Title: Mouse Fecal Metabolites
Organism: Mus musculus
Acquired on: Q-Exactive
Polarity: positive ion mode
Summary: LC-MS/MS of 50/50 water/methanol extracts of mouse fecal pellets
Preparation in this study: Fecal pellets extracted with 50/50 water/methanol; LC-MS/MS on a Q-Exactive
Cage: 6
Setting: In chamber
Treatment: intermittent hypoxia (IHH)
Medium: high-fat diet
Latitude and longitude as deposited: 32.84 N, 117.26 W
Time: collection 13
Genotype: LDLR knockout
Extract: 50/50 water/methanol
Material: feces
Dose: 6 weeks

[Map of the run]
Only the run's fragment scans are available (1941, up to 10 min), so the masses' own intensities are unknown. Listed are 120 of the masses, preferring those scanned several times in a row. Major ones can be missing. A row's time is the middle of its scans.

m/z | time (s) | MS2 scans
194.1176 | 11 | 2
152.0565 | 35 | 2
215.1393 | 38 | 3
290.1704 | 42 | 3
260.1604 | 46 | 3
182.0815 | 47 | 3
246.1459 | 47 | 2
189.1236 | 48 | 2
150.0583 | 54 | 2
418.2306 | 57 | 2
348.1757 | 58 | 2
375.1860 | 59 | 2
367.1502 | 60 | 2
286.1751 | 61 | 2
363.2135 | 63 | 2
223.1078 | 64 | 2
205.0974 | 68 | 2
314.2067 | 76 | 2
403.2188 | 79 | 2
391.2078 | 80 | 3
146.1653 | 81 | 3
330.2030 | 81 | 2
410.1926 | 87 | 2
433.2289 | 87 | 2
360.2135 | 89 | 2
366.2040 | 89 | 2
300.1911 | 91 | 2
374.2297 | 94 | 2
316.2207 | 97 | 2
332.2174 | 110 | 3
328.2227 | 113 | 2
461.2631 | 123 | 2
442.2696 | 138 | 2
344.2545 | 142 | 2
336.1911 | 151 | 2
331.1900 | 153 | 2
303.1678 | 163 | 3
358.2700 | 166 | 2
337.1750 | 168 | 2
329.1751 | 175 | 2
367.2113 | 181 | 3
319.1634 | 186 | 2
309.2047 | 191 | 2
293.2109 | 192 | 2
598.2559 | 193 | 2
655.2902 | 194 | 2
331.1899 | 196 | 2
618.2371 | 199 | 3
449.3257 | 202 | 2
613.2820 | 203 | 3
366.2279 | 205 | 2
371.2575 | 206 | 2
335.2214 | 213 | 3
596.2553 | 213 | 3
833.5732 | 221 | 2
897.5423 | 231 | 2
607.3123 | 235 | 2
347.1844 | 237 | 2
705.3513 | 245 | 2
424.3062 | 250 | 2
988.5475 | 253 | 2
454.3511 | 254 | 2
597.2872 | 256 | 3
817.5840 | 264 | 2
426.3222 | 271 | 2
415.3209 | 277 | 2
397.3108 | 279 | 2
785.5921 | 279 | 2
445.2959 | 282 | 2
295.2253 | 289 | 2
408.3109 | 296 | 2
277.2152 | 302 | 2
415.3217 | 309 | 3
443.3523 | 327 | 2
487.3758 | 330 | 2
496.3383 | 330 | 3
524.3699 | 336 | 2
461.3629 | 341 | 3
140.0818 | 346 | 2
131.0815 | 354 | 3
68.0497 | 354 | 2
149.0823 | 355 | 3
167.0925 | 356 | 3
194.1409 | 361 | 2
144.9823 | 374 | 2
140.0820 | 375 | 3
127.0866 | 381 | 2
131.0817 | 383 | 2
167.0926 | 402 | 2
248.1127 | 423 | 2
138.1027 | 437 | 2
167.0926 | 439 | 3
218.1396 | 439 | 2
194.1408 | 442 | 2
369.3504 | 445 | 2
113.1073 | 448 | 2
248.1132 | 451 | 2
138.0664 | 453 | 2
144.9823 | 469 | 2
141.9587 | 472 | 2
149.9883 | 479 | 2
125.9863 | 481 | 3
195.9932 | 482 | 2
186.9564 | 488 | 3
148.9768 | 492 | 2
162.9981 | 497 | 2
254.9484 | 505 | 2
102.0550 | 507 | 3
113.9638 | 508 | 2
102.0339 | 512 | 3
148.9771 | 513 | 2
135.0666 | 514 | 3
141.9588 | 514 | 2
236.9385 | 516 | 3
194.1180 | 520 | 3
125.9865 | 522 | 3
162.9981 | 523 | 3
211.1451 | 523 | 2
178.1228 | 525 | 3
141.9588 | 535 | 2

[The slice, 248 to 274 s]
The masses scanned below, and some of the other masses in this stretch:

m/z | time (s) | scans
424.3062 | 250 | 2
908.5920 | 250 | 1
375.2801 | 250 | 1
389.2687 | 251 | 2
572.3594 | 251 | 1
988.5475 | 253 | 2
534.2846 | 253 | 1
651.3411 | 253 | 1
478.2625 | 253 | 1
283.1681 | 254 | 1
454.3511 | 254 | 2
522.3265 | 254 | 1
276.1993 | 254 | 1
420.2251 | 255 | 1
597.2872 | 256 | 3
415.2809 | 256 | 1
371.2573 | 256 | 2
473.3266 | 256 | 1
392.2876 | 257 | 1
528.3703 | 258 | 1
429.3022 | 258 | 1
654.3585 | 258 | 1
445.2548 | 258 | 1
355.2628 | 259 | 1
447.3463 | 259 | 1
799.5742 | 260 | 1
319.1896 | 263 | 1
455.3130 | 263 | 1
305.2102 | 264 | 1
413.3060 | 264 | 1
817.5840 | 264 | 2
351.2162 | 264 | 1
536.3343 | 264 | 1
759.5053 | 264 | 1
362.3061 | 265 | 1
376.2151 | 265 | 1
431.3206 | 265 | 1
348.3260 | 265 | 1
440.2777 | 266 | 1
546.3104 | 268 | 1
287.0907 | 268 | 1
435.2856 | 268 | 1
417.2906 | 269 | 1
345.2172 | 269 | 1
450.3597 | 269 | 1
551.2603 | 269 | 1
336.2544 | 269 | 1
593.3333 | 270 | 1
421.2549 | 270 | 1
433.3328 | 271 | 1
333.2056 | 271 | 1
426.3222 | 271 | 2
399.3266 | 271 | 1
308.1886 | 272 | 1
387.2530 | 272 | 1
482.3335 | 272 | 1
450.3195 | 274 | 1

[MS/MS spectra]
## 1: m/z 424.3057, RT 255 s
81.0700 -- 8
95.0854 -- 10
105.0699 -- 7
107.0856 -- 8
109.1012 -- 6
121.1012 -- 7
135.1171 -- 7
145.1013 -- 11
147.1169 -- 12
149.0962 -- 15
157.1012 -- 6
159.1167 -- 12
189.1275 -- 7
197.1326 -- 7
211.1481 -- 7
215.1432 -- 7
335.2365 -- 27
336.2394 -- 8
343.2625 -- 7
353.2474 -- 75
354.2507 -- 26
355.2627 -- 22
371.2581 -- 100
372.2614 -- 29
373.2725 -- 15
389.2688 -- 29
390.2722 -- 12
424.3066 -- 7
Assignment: [M+NH4]+ of C24H38O5; probably 3-alpha-7-beta-12-keto, CC(CCC(=O)O)C1CCC2C3C(O)CC4CC(O)CCC4(C)C3CC(=O)C12C or a near isomer.
Candidates for C24H38O5 [M+NH4]+, with the chance of each: 3-alpha-7-beta-12-keto, CC(CCC(=O)O)C1CCC2C3C(O)CC4CC(O)CCC4(C)C3CC(=O)C12C 45% | CC(CCC(=O)O)C1CCC2C3C(=O)C(O)C4CC(O)CCC4(C)C3CCC12C 5% | 3alpha,12beta-Dihydroxy-11-oxo-5beta-cholan-24-oic Acid, CC(CCC(=O)O)C1CCC2C3CCC4CC(O)CCC4(C)C3C(=O)C(O)C12C 4% | CC(CCC(=O)O)C1CCC2C3OC(=O)CC4CC(O)CCC4(C)C3CCC12C 3% | CC(CCC(=O)O)C1CC(=O)C2C3CCC4CC(O)CCC4(C)C3CC(O)C12C 3% | other 40%
Assigned peaks: 81.0700 = C6H9+ | 95.0854 = C7H11+ | 105.0699 = C8H9+ | 107.0856 = C8H11+ | 109.1012 = C8H13+ | 121.1012 = C9H13+ | 135.1171 = C10H15+ | 145.1013 = C11H13+ | 147.1169 = C11H15+ | 149.0962 = C10H13O+ | 157.1012 = C12H13+ | 159.1167 = C12H15+ | 189.1275 = C13H17O+ | 197.1326 = C15H17+ | 211.1481 = C16H19+ | 215.1432 = C15H19O+ | 335.2365 = C24H31O+ | 343.2625 = C23H35O2+ | 353.2474 = C24H33O2+ | 371.2581 = C24H35O3+ | 389.2688 = C24H37O4+ | 424.3066 = C24H42NO5+ (precursor)

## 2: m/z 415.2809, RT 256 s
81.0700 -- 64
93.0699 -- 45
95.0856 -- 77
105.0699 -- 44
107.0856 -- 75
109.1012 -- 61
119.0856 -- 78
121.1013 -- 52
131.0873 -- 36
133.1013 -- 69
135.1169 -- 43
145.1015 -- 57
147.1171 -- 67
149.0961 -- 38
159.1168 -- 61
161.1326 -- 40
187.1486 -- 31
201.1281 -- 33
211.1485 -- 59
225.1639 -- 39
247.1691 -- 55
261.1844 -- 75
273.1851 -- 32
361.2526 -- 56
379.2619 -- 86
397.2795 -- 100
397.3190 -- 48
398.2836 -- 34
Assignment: Precursor loses 2 H2O to 379.2619. By mass alone: 161.1326 C12H17+, 159.1168 C12H15+, 147.1171 C11H15+, 145.1015 C11H13+, 135.1169 C10H15+, 133.1013 C10H13+, 121.1013 C9H13+, 119.0856 C9H11+, 109.1012 C8H13+, 107.0856 C8H11+, 105.0699 C8H9+, 95.0856 C7H11+, 93.0699 C7H9+, 81.0700 C6H9+. No formula scored well. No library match.

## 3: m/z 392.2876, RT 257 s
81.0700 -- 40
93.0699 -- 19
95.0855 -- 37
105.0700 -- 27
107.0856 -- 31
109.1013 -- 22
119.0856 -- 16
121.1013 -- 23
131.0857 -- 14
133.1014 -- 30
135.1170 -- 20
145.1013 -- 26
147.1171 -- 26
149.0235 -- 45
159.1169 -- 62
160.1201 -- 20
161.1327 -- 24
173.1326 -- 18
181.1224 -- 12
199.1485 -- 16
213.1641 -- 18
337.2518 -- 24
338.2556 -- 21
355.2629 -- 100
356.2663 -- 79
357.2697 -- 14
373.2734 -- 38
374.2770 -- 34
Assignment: C24H39O4+; most likely C24H38O4 as [M+H]+. No structure assigned. The selected precursor is its M+1 isotope peak.

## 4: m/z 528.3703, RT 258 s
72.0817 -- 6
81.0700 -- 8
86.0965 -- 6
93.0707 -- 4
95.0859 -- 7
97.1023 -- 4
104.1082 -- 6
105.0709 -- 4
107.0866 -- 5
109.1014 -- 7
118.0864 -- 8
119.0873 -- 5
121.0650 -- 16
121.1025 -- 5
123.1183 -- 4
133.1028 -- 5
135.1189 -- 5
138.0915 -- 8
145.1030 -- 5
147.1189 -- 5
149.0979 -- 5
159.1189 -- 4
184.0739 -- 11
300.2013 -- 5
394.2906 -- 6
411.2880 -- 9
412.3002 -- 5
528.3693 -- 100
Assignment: By mass alone: 118.0864 C5H12NO2+, 109.1014 C8H13+, 107.0866 C8H11+, 105.0709 C8H9+, 97.1023 C7H13+, 95.0859 C7H11+, 93.0707 C7H9+, 86.0965 C5H12N+, 81.0700 C6H9+, 72.0817 C4H10N+. No formula scored well. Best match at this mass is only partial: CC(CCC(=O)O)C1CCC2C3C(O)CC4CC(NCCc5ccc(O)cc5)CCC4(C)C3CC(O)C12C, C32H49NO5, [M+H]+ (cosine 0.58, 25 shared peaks).

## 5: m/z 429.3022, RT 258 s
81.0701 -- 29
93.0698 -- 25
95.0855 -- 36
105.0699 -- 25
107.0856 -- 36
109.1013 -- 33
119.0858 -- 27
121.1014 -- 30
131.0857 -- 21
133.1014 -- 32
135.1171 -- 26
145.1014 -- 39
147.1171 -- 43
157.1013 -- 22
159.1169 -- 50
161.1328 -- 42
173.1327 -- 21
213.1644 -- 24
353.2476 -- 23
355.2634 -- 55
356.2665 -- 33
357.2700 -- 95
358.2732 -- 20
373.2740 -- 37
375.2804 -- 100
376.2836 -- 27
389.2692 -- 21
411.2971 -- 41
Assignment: Composition C27H41O4+; not identified further. This scan alone may not settle the call.
Assigned peaks: 81.0701 = C6H9+ | 93.0698 = C7H9+ | 95.0855 = C7H11+ | 105.0699 = C8H9+ | 107.0856 = C8H11+ | 109.1013 = C8H13+ | 119.0858 = C9H11+ | 121.1014 = C9H13+ | 131.0857 = C10H11+ | 133.1014 = C10H13+ | 135.1171 = C10H15+ | 145.1014 = C11H13+ | 147.1171 = C11H15+ | 157.1013 = C12H13+ | 159.1169 = C12H15+ | 161.1328 = C12H17+ | 173.1327 = C13H17+ | 213.1644 = C16H21+ | 353.2476 = C24H33O2+ | 355.2634 = C24H35O2+ | 373.2740 = C24H37O3+ | 389.2692 = C24H37O4+

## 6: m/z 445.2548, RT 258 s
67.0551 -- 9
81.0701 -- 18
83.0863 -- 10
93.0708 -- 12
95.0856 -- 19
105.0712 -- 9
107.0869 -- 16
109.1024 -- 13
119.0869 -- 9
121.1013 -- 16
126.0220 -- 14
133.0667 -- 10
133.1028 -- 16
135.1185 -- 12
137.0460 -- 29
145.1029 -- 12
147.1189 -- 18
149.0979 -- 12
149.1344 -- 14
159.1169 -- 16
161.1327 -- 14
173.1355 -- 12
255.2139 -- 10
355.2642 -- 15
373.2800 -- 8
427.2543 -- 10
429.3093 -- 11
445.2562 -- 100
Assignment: Composition C24H38NaO6+; not identified further. Another ion of the same compound would help confirm this.

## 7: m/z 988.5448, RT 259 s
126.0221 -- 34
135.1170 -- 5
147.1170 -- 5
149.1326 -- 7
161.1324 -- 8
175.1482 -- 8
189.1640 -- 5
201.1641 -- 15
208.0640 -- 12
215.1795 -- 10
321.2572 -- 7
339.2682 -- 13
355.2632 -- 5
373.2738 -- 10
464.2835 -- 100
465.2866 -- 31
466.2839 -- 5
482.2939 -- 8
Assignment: By mass alone: 161.1324 C12H17+, 149.1326 C11H17+, 135.1170 C10H15+. No formula scored well. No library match.

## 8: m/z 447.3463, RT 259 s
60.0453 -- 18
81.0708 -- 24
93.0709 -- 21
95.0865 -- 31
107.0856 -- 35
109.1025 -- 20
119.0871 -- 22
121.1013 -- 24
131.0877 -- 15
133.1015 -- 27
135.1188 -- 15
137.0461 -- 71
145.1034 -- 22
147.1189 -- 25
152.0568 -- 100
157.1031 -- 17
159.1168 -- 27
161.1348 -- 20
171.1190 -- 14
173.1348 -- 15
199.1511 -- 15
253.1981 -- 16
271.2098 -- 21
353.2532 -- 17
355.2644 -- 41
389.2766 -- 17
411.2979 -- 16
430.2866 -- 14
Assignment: Best ion formula, uncertain: C28H47O4+. This scan alone may not settle the call. Some main peaks are unassigned, so the spectrum may be mixed.

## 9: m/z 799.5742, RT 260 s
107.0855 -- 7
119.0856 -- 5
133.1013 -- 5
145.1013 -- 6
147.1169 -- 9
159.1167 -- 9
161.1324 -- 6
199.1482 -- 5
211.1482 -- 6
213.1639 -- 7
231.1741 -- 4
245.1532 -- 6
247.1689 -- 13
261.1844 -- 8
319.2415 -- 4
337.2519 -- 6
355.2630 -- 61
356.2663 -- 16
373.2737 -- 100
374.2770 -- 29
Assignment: Best ion formula, uncertain: C48H79O9+. Another ion of the same compound would help confirm this.
Assigned peaks: 107.0855 = C8H11+ | 119.0856 = C9H11+ | 133.1013 = C10H13+ | 145.1013 = C11H13+ | 147.1169 = C11H15+ | 159.1167 = C12H15+ | 161.1324 = C12H17+ | 199.1482 = C15H19+ | 211.1482 = C16H19+ | 213.1639 = C16H21+ | 231.1741 = C16H23O+ | 245.1532 = C16H21O2+ | 247.1689 = C16H23O2+ | 261.1844 = C17H25O2+ | 319.2415 = C24H31+ | 337.2519 = C24H33O+ | 355.2630 = C24H35O2+ | 373.2737 = C24H37O3+

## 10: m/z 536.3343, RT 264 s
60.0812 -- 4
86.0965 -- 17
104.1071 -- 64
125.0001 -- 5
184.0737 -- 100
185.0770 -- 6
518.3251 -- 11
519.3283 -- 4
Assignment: A weak lead: LPC 18:2;O, C26H50NO8P, [M+H]+.
Assigned peaks: 60.0812 = C3H10N+ | 86.0965 = C5H12N+ | 104.1071 = C5H14NO+ | 125.0001 = C2H6O4P+ | 184.0737 = C5H15NO4P+ | 518.3251 = C26H49NO7P+

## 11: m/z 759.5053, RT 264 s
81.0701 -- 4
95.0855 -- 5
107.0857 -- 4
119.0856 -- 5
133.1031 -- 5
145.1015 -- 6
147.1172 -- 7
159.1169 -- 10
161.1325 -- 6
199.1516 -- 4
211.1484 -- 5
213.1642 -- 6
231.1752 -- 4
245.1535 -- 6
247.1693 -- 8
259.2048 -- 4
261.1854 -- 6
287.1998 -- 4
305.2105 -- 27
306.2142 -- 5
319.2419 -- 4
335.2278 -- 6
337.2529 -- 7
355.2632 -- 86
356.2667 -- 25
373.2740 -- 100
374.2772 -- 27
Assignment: By mass alone: 161.1325 C12H17+, 159.1169 C12H15+, 147.1172 C11H15+, 145.1015 C11H13+. No formula scored well. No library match.

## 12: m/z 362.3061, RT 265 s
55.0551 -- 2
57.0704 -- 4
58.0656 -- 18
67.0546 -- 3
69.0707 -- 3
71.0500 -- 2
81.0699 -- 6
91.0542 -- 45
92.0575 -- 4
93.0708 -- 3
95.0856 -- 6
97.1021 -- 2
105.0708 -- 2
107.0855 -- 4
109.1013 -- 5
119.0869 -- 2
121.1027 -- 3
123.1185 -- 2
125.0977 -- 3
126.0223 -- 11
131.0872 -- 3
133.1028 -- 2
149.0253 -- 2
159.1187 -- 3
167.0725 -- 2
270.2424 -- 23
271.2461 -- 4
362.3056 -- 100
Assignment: Tentatively C[N+](C)(CCCCCCCCCCCCCC(=O)O)Cc1ccccc1 or a related isomer (C23H40NO2, [M]+). Class: Benzene and substituted derivatives.
Candidates for C23H40NO2 [M]+, with the chance of each: C[N+](C)(CCCCCCCCCCCCCC(=O)O)Cc1ccccc1 44% | other 56%
Assigned peaks: 55.0551 = C4H7+ | 57.0704 = C4H9+ | 58.0656 = C3H8N+ | 67.0546 = C5H7+ | 69.0707 = C5H9+ | 71.0500 = C4H7O+ | 81.0699 = C6H9+ | 91.0542 = C7H7+ | 93.0708 = C7H9+ | 95.0856 = C7H11+ | 97.1021 = C7H13+ | 105.0708 = C8H9+ | 107.0855 = C8H11+ | 109.1013 = C8H13+ | 270.2424 = C16H32NO2+ | 362.3056 = C23H40NO2+ (precursor)

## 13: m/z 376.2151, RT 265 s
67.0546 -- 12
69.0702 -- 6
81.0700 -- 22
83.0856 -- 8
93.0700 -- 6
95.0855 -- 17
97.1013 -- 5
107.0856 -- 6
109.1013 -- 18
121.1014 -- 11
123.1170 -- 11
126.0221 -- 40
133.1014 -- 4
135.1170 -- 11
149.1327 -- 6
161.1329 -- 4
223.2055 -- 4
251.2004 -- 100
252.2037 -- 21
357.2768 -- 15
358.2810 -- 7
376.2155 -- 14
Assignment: A weak lead: FA 16:2;O amide of taurine, C18H33NO5S, [M+H]+.
Assigned peaks: 67.0546 = C5H7+ | 69.0702 = C5H9+ | 81.0700 = C6H9+ | 83.0856 = C6H11+ | 93.0700 = C7H9+ | 95.0855 = C7H11+ | 97.1013 = C7H13+ | 107.0856 = C8H11+ | 109.1013 = C8H13+ | 121.1014 = C9H13+ | 123.1170 = C9H15+ | 126.0221 = C2H8NO3S+ | 133.1014 = C10H13+ | 135.1170 = C10H15+ | 149.1327 = C11H17+ | 161.1329 = C12H17+ | 223.2055 = C15H27O+ | 251.2004 = C16H27O2+ | 376.2155 = C18H34NO5S+ (precursor)

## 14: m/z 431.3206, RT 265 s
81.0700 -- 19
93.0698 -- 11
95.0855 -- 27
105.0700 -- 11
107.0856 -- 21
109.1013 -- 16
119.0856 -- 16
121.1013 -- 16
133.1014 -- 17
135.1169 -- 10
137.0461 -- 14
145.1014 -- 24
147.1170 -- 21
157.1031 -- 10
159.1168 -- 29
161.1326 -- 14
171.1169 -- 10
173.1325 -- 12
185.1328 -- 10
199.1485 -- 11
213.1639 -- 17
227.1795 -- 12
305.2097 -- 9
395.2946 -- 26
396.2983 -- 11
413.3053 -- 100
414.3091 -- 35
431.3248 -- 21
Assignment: Best ion formula, uncertain: C23H44NO6+. The selected precursor is its M+1 isotope peak.

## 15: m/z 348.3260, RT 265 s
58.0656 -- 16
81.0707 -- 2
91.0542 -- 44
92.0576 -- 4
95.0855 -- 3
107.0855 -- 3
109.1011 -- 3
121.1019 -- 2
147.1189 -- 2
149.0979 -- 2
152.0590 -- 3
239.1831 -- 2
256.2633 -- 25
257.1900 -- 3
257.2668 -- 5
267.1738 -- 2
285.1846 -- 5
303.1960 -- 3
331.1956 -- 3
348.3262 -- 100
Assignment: C23H42NO+; most likely C23H42NO as [M]+. No structure assigned.
Candidates for C23H42NO [M]+, with the chance of each: C[N+](C)(CCCCCCCCCCCCCCO)Cc1ccccc1 (in silico) 18% | other 82%
Assigned peaks: 58.0656 = C3H8N+ | 81.0707 = C6H9+ | 91.0542 = C7H7+ | 95.0855 = C7H11+ | 107.0855 = C8H11+ | 109.1011 = C8H13+ | 121.1019 = C9H13+ | 256.2633 = C16H34NO+ | 348.3262 = C23H42NO+ (precursor)

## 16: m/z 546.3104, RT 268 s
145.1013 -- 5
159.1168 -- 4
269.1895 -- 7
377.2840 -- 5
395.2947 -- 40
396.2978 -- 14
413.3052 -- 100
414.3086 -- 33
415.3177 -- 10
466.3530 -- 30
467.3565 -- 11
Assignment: Best ion formula, uncertain: C27H48NO8S+. This scan alone may not settle the call.

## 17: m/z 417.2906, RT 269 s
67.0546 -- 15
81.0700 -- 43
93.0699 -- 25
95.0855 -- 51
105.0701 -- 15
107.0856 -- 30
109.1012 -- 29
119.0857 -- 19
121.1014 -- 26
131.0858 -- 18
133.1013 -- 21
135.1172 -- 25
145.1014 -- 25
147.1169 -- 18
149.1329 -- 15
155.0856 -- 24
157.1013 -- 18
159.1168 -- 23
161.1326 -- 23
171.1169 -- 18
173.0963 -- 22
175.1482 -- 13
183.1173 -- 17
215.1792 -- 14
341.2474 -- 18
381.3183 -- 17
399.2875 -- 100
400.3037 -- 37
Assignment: By mass alone: 171.1169 C13H15+, 161.1326 C12H17+, 159.1168 C12H15+, 157.1013 C12H13+, 155.0856 C12H11+, 149.1329 C11H17+, 147.1169 C11H15+, 145.1014 C11H13+, 135.1172 C10H15+, 133.1013 C10H13+, 131.0858 C10H11+, 121.1014 C9H13+, 119.0857 C9H11+, 109.1012 C8H13+, 107.0856 C8H11+, 105.0701 C8H9+, 95.0855 C7H11+, 93.0699 C7H9+, 81.0700 C6H9+, 67.0546 C5H7+. No formula scored well. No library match.

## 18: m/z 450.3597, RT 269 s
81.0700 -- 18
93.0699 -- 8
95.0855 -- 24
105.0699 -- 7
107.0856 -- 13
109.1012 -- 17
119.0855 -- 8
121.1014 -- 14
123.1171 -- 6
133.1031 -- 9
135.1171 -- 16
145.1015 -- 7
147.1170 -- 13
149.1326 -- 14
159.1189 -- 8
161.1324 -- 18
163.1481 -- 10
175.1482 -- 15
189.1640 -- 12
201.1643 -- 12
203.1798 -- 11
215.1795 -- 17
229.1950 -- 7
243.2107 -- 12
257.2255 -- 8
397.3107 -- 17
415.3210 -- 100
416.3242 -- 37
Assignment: C27H48NO4+; most likely C27H44O4 as [M+NH4]+. No structure assigned.
Assigned peaks: 81.0700 = C6H9+ | 93.0699 = C7H9+ | 95.0855 = C7H11+ | 105.0699 = C8H9+ | 107.0856 = C8H11+ | 109.1012 = C8H13+ | 119.0855 = C9H11+ | 121.1014 = C9H13+ | 123.1171 = C9H15+ | 135.1171 = C10H15+ | 145.1015 = C11H13+ | 147.1170 = C11H15+ | 149.1326 = C11H17+ | 161.1324 = C12H17+ | 163.1481 = C12H19+ | 175.1482 = C13H19+ | 189.1640 = C14H21+ | 201.1643 = C15H21+ | 203.1798 = C15H23+ | 215.1795 = C16H23+ | 229.1950 = C17H25+ | 243.2107 = C18H27+ | 257.2255 = C19H29+ | 397.3107 = C27H41O2+ | 415.3210 = C27H43O3+

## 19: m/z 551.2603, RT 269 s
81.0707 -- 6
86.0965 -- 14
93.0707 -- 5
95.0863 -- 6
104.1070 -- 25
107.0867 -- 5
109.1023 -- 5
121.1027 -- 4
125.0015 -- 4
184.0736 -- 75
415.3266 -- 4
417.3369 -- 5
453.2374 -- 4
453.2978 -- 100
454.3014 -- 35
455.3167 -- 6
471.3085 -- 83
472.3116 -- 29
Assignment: By mass alone: 109.1023 C8H13+, 104.1070 C5H14NO+, 95.0863 C7H11+, 86.0965 C5H12N+, 81.0707 C6H9+. Possible markers: 104.1070 (choline). No formula scored well. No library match.

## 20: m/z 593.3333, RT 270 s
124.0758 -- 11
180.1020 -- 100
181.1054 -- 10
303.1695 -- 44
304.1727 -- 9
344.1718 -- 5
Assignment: Tentatively Urobilinogen, CCC1=C(C)C(Cc2[nH]c(Cc3[nH]c(CC4NC(=O)C(C)=C4CC)c(C)c3CCC(=O)O)c(CCC(=O)O)c2C)NC1=O (C33H44N4O6, [M+H]+).
Candidates for C33H44N4O6 [M+H]+, with the chance of each: Urobilinogen, CCC1=C(C)C(Cc2[nH]c(Cc3[nH]c(CC4NC(=O)C(C)=C4CC)c(C)c3CCC(=O)O)c(CCC(=O)O)c2C)NC1=O 65% | CCC1=C(C)C(Cc2[nH]c(Cc3[nH]c(CC4NC(=O)C(CC)=C4C)c(C)c3CCC(=O)O)c(CCC(=O)O)c2C)NC1=O 6% | other 29%
Assigned peaks: 124.0758 = C7H10NO+ | 180.1020 = C10H14NO2+ | 303.1695 = C17H23N2O3+

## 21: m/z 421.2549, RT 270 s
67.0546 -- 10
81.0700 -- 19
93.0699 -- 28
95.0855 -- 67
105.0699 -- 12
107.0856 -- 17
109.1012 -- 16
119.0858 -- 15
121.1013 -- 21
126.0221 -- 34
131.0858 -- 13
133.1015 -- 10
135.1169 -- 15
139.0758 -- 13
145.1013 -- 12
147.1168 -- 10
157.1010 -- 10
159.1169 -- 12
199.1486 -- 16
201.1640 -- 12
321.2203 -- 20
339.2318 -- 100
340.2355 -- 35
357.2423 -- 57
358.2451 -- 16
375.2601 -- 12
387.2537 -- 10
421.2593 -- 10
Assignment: C24H37O6+; most likely C24H36O6 as [M+H]+. No structure assigned.
Assigned peaks: 67.0546 = C5H7+ | 81.0700 = C6H9+ | 93.0699 = C7H9+ | 95.0855 = C7H11+ | 105.0699 = C8H9+ | 107.0856 = C8H11+ | 109.1012 = C8H13+ | 119.0858 = C9H11+ | 121.1013 = C9H13+ | 131.0858 = C10H11+ | 133.1015 = C10H13+ | 135.1169 = C10H15+ | 139.0758 = C8H11O2+ | 145.1013 = C11H13+ | 147.1168 = C11H15+ | 157.1010 = C12H13+ | 159.1169 = C12H15+ | 199.1486 = C15H19+ | 201.1640 = C15H21+ | 321.2203 = C23H29O+ | 339.2318 = C23H31O2+ | 357.2423 = C23H33O3+ | 421.2593 = C24H37O6+ (precursor)

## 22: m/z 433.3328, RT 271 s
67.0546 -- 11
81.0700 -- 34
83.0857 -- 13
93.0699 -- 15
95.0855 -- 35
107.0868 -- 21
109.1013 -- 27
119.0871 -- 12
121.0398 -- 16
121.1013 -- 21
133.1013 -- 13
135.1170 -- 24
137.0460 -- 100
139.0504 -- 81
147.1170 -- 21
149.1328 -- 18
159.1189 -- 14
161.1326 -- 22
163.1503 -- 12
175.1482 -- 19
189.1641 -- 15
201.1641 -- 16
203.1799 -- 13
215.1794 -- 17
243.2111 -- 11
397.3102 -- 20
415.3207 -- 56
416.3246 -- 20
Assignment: Appears at about the same time as scan 18, and the two masses fit one molecule, C27H44O4, as [M+NH4]+ there and [M+H]+ here. So this ion is probably C27H45O4+.
Assigned peaks: 67.0546 = C5H7+ | 81.0700 = C6H9+ | 83.0857 = C6H11+ | 93.0699 = C7H9+ | 95.0855 = C7H11+ | 109.1013 = C8H13+ | 121.1013 = C9H13+ | 133.1013 = C10H13+ | 135.1170 = C10H15+ | 147.1170 = C11H15+ | 149.1328 = C11H17+ | 161.1326 = C12H17+ | 175.1482 = C13H19+ | 189.1641 = C14H21+ | 201.1641 = C15H21+ | 203.1799 = C15H23+ | 215.1794 = C16H23+ | 243.2111 = C18H27+ | 397.3102 = C27H41O2+ | 415.3207 = C27H43O3+

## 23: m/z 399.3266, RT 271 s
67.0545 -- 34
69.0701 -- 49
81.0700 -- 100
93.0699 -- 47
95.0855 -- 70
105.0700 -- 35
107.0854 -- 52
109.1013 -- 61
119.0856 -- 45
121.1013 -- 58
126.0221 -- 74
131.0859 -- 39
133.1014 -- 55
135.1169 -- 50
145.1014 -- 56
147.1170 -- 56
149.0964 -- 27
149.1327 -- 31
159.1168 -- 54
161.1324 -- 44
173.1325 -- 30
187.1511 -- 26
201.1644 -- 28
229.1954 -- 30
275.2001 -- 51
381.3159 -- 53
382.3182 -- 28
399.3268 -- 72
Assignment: Best ion formula, uncertain: C27H43O2+.
Assigned peaks: 67.0545 = C5H7+ | 69.0701 = C5H9+ | 81.0700 = C6H9+ | 93.0699 = C7H9+ | 95.0855 = C7H11+ | 105.0700 = C8H9+ | 107.0854 = C8H11+ | 109.1013 = C8H13+ | 119.0856 = C9H11+ | 121.1013 = C9H13+ | 131.0859 = C10H11+ | 133.1014 = C10H13+ | 135.1169 = C10H15+ | 145.1014 = C11H13+ | 147.1170 = C11H15+ | 149.0964 = C10H13O+ | 149.1327 = C11H17+ | 159.1168 = C12H15+ | 161.1324 = C12H17+ | 173.1325 = C13H17+ | 201.1644 = C15H21+ | 229.1954 = C17H25+ | 275.2001 = C18H27O2+ | 381.3159 = C27H41O+ | 399.3268 = C27H43O2+ (precursor)

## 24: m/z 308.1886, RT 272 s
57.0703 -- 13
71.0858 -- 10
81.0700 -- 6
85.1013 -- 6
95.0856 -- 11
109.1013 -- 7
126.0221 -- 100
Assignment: C14H30NO4S+; most likely C14H29NO4S as [M+H]+. No structure assigned.
Candidates for C14H29NO4S [M+H]+, with the chance of each: Tau-C12:0, CCCCCCCCCCCC(=O)NCCS(=O)(=O)O 20% | other 80%
Assigned peaks: 57.0703 = C4H9+ | 71.0858 = C5H11+ | 81.0700 = C6H9+ | 85.1013 = C6H13+ | 95.0856 = C7H11+ | 109.1013 = C8H13+ | 126.0221 = C2H8NO3S+

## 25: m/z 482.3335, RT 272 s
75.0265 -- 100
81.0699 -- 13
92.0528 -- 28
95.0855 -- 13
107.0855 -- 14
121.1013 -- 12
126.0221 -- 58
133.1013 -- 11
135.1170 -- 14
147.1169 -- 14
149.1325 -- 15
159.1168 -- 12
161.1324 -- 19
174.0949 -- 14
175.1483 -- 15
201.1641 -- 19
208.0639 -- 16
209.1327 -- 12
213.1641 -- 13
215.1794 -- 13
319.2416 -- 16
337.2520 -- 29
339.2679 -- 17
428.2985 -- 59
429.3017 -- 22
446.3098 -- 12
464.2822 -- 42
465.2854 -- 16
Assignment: Tentatively CSCCNC(=O)CCC(C)C1CCC2C3C(O)CC4CC(O)CCC4(C)C3CC(O)C12C or a related isomer (C27H47NO4S, [M+H]+). This scan alone may not settle the call.
Candidates for C27H47NO4S [M+H]+, with the chance of each: CSCCNC(=O)CCC(C)C1CCC2C3C(O)CC4CC(O)CCC4(C)C3CC(O)C12C 32% | CSCCNC(=O)CCC(C)C1CCC2C3C(O)C(O)C4CC(O)CCC4(C)C3CCC12C 11% | other 57%
Assigned peaks: 75.0265 = C3H7S+ | 81.0699 = C6H9+ | 92.0528 = C3H10NS+ | 95.0855 = C7H11+ | 107.0855 = C8H11+ | 121.1013 = C9H13+ | 126.0221 = C2H8NO3S+ | 133.1013 = C10H13+ | 135.1170 = C10H15+ | 147.1169 = C11H15+ | 149.1325 = C11H17+ | 159.1168 = C12H15+ | 161.1324 = C12H17+ | 174.0949 = C8H16NOS+ | 175.1483 = C13H19+ | 201.1641 = C15H21+ | 208.0639 = C7H14NO4S+ | 209.1327 = C16H17+ | 213.1641 = C16H21+ | 215.1794 = C16H23+ | 319.2416 = C24H31+ | 337.2520 = C24H33O+ | 339.2679 = C24H35O+ | 428.2985 = C27H42NOS+ | 446.3098 = C27H44NO2S+

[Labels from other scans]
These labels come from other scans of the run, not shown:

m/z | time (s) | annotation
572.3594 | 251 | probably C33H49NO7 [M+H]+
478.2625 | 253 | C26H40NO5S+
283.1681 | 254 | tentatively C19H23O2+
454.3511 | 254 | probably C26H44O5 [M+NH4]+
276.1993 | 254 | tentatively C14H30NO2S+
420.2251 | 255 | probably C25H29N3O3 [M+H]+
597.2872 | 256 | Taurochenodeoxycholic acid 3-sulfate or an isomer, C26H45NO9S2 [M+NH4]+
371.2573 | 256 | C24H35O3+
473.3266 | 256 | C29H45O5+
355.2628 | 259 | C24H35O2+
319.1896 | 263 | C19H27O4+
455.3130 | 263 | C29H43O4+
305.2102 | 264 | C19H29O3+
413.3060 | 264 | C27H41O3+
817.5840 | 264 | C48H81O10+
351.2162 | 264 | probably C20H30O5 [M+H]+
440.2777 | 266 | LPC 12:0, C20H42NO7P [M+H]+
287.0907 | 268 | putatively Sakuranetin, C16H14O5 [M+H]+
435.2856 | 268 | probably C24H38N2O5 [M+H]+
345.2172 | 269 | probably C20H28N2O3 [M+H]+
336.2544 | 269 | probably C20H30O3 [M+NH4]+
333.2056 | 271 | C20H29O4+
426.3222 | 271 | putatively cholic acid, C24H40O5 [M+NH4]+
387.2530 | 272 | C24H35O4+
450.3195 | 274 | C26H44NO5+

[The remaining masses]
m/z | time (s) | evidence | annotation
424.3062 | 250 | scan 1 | likely 3-alpha-7-beta-12-keto or an isomer, C24H38O5 [M+NH4]+
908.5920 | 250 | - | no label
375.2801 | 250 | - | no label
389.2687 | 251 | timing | probably [M+H-H2O]+ of the molecule that gives 424.3062 (likely 3-alpha-7-beta-12-keto or an isomer)
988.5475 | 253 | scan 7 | no label
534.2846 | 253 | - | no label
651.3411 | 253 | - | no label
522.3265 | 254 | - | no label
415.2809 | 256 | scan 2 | no label
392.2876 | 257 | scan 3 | perhaps an isotope peak of C24H39O4+
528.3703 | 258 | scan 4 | no label
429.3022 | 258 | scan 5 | probably C27H41O4+
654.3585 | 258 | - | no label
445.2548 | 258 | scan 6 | probably C24H38NaO6+
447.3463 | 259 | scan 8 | tentatively C28H47O4+ (the spectrum may be mixed)
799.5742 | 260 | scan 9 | tentatively C48H79O9+
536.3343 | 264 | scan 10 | tentatively LPC 18:2;O, C26H50NO8P [M+H]+
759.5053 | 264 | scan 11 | no label
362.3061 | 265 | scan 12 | tentatively C[N+](C)(CCCCCCCCCCCCCC(=O)O)Cc1ccccc1 or an isomer, C23H40NO2 [M]+
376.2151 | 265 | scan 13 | tentatively FA 16:2;O amide of taurine, C18H33NO5S [M+H]+
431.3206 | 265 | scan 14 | perhaps an isotope peak of C23H44NO6+
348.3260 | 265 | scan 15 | probably C23H42NO [M]+
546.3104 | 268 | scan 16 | tentatively C27H48NO8S+
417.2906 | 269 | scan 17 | no label
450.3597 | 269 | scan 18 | probably C27H44O4 [M+NH4]+
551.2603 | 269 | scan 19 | no label
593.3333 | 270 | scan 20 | tentatively Urobilinogen, C33H44N4O6 [M+H]+
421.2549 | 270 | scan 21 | probably C24H36O6 [M+H]+
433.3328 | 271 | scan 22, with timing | probably [M+H]+ of the molecule that gives 450.3597 (C27H44O4)
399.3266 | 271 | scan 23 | tentatively C27H43O2+
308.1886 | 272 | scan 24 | probably C14H29NO4S [M+H]+
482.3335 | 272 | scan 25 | tentatively CSCCNC(=O)CCC(C)C1CCC2C3C(O)CC4CC(O)CCC4(C)C3CC(O)C12C or an isomer, C27H47NO4S [M+H]+

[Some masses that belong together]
- At 250 s, 2 masses probably come from one molecule, likely 3-alpha-7-beta-12-keto or an isomer (C24H38O5): 424.3062 [M+NH4]+ and 389.2687 [M+H-H2O]+.
- At 269 s, 2 masses probably come from one molecule, C27H44O4: 450.3597 [M+NH4]+ and 433.3328 [M+H]+.